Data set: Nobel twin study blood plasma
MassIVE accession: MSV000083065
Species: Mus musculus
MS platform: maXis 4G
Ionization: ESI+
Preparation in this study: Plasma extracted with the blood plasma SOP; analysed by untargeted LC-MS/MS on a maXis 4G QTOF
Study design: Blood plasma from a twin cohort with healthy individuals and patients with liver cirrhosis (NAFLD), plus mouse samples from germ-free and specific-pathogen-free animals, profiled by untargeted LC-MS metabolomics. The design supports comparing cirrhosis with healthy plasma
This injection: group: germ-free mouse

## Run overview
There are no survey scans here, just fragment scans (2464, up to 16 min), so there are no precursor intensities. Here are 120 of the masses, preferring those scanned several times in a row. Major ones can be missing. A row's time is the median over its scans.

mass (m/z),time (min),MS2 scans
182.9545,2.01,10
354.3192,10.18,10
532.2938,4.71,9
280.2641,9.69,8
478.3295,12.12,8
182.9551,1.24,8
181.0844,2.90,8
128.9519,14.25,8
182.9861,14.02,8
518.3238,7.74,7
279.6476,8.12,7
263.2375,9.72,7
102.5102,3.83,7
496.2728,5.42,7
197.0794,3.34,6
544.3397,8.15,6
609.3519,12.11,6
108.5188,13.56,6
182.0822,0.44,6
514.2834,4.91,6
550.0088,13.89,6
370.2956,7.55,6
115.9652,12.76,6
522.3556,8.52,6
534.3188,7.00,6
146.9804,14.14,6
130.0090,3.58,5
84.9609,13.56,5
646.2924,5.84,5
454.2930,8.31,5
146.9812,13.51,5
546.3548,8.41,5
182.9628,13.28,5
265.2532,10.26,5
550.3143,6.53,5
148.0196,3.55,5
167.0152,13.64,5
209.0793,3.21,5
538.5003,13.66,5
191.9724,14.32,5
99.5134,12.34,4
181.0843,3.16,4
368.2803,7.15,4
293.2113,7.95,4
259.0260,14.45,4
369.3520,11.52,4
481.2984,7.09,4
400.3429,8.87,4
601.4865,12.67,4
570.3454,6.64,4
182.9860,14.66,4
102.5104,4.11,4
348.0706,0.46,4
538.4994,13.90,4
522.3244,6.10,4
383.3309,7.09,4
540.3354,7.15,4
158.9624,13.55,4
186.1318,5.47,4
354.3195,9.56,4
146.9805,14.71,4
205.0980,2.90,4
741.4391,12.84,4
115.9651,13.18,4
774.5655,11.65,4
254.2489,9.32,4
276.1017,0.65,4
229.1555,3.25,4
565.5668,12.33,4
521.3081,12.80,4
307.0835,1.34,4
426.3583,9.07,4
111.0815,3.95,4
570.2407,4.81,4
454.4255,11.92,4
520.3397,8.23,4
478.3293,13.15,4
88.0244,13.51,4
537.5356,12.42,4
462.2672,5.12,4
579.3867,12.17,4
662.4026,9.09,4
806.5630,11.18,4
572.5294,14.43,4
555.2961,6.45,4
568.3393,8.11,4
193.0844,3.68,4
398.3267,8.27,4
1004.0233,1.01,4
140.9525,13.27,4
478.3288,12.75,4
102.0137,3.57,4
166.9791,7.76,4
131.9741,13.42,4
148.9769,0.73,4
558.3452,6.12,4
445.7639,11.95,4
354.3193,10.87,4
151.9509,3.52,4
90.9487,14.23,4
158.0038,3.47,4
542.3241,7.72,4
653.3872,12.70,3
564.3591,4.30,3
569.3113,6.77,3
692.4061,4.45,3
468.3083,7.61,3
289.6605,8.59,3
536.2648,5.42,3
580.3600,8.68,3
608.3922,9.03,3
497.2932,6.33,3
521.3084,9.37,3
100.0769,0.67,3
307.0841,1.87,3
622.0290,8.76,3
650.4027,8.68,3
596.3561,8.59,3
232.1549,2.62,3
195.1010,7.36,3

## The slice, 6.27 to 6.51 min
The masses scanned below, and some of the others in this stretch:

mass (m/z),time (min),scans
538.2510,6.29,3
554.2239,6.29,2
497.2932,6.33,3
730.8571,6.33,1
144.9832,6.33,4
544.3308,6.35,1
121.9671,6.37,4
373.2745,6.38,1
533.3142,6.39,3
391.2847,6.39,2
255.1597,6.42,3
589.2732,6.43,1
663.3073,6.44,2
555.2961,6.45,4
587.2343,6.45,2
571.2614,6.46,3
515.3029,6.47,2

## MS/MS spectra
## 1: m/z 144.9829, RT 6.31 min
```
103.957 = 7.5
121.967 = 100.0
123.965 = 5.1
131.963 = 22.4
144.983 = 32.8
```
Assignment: Reads as inorganic or metal-containing ion. Confidence 0.80.

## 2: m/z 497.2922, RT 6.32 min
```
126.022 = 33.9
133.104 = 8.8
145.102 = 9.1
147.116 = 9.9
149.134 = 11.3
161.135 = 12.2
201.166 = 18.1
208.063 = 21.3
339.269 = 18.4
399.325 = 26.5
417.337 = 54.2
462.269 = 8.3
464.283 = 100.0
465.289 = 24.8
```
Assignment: Best ion formula, uncertain: C27H45O6S+. This scan alone may not settle the call. Some main peaks are unassigned, so the spectrum may be mixed.

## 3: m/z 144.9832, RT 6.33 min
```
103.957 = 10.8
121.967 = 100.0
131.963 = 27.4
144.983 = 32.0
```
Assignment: Likely chromium adduct ion: CrC2H7NO3+. This scan alone may not settle the call. Confidence 0.77.

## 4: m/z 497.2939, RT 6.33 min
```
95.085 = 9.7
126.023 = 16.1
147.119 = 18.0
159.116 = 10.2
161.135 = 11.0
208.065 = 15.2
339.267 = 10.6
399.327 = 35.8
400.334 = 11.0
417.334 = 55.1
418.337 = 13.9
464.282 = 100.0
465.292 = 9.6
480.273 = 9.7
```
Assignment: Best ion formula, uncertain: C27H45O6S+. This scan alone may not settle the call.

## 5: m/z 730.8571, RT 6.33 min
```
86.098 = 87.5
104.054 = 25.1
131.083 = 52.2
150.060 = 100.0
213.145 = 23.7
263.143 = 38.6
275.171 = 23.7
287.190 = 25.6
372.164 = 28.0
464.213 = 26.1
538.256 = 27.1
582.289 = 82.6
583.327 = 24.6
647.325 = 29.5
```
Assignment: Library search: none. No confident formula.

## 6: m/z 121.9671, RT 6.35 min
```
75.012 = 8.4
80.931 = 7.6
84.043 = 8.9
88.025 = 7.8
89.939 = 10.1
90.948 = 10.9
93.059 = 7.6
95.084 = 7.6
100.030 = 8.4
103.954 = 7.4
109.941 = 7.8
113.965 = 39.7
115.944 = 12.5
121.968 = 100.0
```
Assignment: Reads as inorganic or metal-containing ion. Confidence 0.65.

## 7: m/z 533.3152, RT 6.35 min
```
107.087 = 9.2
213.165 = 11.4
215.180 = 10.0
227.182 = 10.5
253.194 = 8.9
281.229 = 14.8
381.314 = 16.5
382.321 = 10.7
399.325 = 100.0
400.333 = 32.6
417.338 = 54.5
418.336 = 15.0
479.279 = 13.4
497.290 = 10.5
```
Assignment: The ion is C27H49O8S+.

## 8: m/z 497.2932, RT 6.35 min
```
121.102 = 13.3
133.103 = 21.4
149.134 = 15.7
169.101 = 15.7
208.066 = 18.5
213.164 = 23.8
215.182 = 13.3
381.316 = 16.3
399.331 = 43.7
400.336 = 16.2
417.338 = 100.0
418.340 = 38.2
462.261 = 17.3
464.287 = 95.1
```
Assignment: Best ion formula, uncertain: C27H45O6S+.

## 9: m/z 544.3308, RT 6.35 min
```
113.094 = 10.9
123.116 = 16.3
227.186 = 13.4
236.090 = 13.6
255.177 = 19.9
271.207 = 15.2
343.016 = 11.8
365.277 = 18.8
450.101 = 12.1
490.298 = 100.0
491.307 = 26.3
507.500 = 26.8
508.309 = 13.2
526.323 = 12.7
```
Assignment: Likely formula C28H49NO7S ([M+H]+, ion C28H50NO7S+). Confidence 0.74. Likely class: Steroids and steroid derivatives.
Peak assignments: 526.323 C28H48NO6S+ (loss of H2O) | 508.309 C28H46NO5S+ (loss of 2 H2O) | 491.307 C25H47O7S+ (loss of C3H3N) | 271.207 C19H27O+ | 255.177 C18H23O+

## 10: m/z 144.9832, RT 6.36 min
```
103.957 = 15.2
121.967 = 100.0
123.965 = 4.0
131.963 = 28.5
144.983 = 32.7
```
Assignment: Likely chromium adduct ion: CrC2H7NO3+. This scan alone may not settle the call. Confidence 0.80.

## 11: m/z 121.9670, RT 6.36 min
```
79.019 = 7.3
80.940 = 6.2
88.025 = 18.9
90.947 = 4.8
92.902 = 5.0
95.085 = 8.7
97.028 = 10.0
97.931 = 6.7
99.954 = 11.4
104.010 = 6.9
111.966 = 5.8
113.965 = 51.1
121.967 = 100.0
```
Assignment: Reads as inorganic or metal-containing ion. Confidence 0.80.

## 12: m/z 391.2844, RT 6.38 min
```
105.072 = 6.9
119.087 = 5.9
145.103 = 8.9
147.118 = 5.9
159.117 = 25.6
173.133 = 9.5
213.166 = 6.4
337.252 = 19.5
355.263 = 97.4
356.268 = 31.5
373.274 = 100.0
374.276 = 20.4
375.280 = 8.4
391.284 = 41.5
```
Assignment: The ion is C24H39O4+. Confidence 1.00.
Peak assignments: 391.284 C24H39O4+ precursor | 373.274 C24H37O3+ (loss of H2O) | 355.263 C24H35O2+ (loss of 2 H2O) | 213.166 C16H21+ (loss of C8H18O4) | 173.133 C13H17+ | 159.117 C12H15+ | 147.118 C11H15+ | 145.103 C11H13+ | 119.087 C9H11+
Chance of each structure: 3beta-Hydroxy-11-oxo-5beta-cholan-24-oic Acid, CC(CCC(=O)O)C1CCC2C3CCC4CC(O)CCC4(C)C3C(=O)CC12C as [M+H]+ (6%) | cholic acid, CC(CCC(=O)O)C1CCC2C3C(O)CC4CC(O)CCC4(C)C3CC(O)C12C as [M+H-H2O]+ (4%) | 3a,7k-chenodeoxy-cholic-acid, CC(CCC(=O)O)C1CCC2C3C(=O)CC4CC(O)CCC4(C)C3CCC12C as [M+H]+ (4%) | not listed (86%)

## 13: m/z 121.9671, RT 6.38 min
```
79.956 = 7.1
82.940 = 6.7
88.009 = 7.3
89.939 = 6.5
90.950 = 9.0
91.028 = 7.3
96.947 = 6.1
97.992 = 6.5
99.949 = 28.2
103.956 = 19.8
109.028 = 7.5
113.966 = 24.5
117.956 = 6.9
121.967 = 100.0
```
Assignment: Reads as inorganic or metal-containing ion. Confidence 0.65.

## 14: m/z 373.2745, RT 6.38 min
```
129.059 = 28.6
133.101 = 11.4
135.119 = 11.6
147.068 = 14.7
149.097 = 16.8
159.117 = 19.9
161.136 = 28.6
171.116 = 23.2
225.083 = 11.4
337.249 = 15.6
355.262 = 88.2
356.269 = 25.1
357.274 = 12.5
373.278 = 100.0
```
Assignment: The ion is C24H37O3+.

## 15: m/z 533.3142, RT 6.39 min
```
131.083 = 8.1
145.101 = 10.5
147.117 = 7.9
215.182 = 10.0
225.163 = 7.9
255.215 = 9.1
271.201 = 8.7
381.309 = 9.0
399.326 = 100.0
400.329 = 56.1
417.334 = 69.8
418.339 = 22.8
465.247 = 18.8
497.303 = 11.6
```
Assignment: Likely formula C27H48O8S ([M+H]+, ion C27H49O8S+). Some main peaks are unassigned, so the spectrum may be mixed.

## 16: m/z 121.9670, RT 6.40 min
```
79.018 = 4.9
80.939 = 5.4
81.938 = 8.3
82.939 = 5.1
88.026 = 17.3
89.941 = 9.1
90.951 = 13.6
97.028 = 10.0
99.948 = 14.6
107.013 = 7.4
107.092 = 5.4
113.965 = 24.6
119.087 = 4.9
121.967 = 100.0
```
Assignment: Reads as inorganic or metal-containing ion. Confidence 0.80.

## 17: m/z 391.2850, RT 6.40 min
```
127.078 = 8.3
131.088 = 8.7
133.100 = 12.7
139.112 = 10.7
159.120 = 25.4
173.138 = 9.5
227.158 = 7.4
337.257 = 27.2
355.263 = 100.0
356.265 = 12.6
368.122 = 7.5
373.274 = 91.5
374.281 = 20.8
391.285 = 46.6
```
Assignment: The ion is C24H39O4+.

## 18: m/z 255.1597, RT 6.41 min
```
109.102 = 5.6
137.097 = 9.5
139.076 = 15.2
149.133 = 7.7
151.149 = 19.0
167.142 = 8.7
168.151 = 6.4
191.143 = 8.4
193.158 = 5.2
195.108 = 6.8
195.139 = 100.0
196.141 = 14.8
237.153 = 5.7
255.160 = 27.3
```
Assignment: Likely formula C14H22O4 ([M+H]+, ion C14H23O4+). Confidence 0.86.
Peak assignments: 255.160 C14H23O4+ precursor | 195.139 C12H19O2+ (loss of C2H4O2) | 151.149 C11H19+ (loss of C3H4O4) | 149.133 C11H17+ (loss of C3H6O4) | 139.076 C8H11O2+ (loss of C6H12O2) | 137.097 C9H13O+ (loss of C5H10O3) | 109.102 C8H13+ (loss of C6H10O4)

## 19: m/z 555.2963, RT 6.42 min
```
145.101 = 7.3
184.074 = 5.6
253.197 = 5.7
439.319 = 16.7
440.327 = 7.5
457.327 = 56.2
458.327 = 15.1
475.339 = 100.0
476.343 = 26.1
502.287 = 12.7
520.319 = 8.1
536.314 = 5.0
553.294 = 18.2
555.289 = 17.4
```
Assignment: Appears at about the same time as scan 15, and together they fit one molecule, C27H48O8S, as [M+H]+ there and [M+Na]+ here. The ion is then C27H48NaO8S+.

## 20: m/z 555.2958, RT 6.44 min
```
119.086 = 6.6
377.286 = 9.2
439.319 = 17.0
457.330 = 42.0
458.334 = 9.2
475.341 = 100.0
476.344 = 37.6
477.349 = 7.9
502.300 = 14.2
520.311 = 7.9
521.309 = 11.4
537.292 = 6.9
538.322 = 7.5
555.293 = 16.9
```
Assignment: Comes out with scan 15, and together they fit one molecule, C27H48O8S, as [M+H]+ there and [M+Na]+ here. That would make the ion C27H48NaO8S+.
Peak assignments: 555.293 C27H48NaO8S+ precursor | 537.292 C27H46NaO7S+ (loss of H2O) | 521.309 C27H46NaO8+ (loss of H2S) | 502.300 C26H46O7S+• | 475.341 C27H48NaO5+ (loss of SO3) | 457.330 C27H46NaO4+ (loss of H2O4S) | 119.086 C9H11+

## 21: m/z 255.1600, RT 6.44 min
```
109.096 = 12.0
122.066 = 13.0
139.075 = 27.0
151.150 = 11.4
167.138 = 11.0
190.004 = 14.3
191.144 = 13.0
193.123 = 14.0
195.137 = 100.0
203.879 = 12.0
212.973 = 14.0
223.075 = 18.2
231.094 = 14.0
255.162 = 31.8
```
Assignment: The ion is C14H23O4+. This scan alone may not settle the call.

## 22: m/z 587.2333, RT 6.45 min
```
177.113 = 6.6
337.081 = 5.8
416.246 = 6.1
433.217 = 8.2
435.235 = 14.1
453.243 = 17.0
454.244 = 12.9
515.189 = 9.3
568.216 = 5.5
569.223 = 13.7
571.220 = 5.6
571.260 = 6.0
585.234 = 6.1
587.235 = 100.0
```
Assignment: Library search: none. Tentative formulas, best first: C29H33F2N4O7+, score 0.12.

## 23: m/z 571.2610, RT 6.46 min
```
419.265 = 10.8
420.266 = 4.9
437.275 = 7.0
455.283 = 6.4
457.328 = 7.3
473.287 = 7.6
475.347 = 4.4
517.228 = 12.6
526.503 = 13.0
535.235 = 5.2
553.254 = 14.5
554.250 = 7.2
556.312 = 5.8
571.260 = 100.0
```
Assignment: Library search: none. No confident formula. Losses from the precursor: H2O to 553.254, H3PO4 to 473.287.

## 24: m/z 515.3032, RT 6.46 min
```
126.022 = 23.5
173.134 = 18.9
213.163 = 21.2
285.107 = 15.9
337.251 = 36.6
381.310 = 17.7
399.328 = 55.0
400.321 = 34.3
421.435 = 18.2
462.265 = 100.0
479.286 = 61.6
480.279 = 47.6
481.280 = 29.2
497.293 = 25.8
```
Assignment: The ion is C27H47O7S+. This scan alone may not settle the call.

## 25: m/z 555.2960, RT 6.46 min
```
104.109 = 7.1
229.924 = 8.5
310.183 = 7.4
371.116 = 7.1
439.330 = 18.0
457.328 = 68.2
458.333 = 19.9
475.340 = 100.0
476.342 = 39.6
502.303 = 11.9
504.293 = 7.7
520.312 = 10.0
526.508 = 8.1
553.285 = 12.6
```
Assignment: Comes out with scan 15, and the two masses fit one molecule, C27H48O8S, as [M+H]+ there and [M+Na]+ here. So this ion is probably C27H48NaO8S+.

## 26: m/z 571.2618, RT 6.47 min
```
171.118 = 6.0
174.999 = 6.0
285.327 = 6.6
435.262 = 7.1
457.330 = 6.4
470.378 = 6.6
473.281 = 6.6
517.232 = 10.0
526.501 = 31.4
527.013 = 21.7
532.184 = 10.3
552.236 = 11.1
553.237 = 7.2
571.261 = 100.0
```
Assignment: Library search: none. No confident formula. Losses from the precursor: 3 H2O to 517.232.

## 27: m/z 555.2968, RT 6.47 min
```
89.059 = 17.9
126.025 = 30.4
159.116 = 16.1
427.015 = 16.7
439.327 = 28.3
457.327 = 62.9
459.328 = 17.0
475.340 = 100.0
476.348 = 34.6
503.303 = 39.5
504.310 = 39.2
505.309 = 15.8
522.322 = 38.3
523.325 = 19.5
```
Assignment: Comes out with scan 15, and together they fit one molecule, C27H48O8S, as [M+H]+ there and [M+Na]+ here. That would make the ion C27H48NaO8S+.

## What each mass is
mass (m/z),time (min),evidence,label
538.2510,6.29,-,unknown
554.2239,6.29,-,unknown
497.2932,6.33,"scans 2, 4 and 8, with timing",probably [M+H-2H2O]+ of the molecule that gives 533.3142 (C27H48O8S)
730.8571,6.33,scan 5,unknown
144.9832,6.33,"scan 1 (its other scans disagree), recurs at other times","probably an inorganic or metal-containing ion (perhaps background, or a peak's tail)"
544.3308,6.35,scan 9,probably C28H49NO7S [M+H]+
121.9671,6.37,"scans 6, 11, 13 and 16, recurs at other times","probably an inorganic or metal-containing ion (perhaps background, or a peak's tail)"
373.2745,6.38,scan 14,probably C24H37O3+
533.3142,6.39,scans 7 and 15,probably C27H48O8S [M+H]+ (the spectrum may be mixed)
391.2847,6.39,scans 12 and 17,C24H39O4+
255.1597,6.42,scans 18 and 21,probably C14H22O4 [M+H]+
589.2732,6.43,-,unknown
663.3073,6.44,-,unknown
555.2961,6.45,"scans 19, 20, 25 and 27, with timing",probably [M+Na]+ of the molecule that gives 533.3142 (C27H48O8S)
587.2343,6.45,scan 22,unknown
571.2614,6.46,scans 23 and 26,unknown
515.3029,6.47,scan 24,probably C27H47O7S+

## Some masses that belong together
- At 6.39 min, 3 masses probably come from one molecule, C27H48O8S: 533.3142 [M+H]+, 555.2961 [M+Na]+ and 497.2932 [M+H-2H2O]+.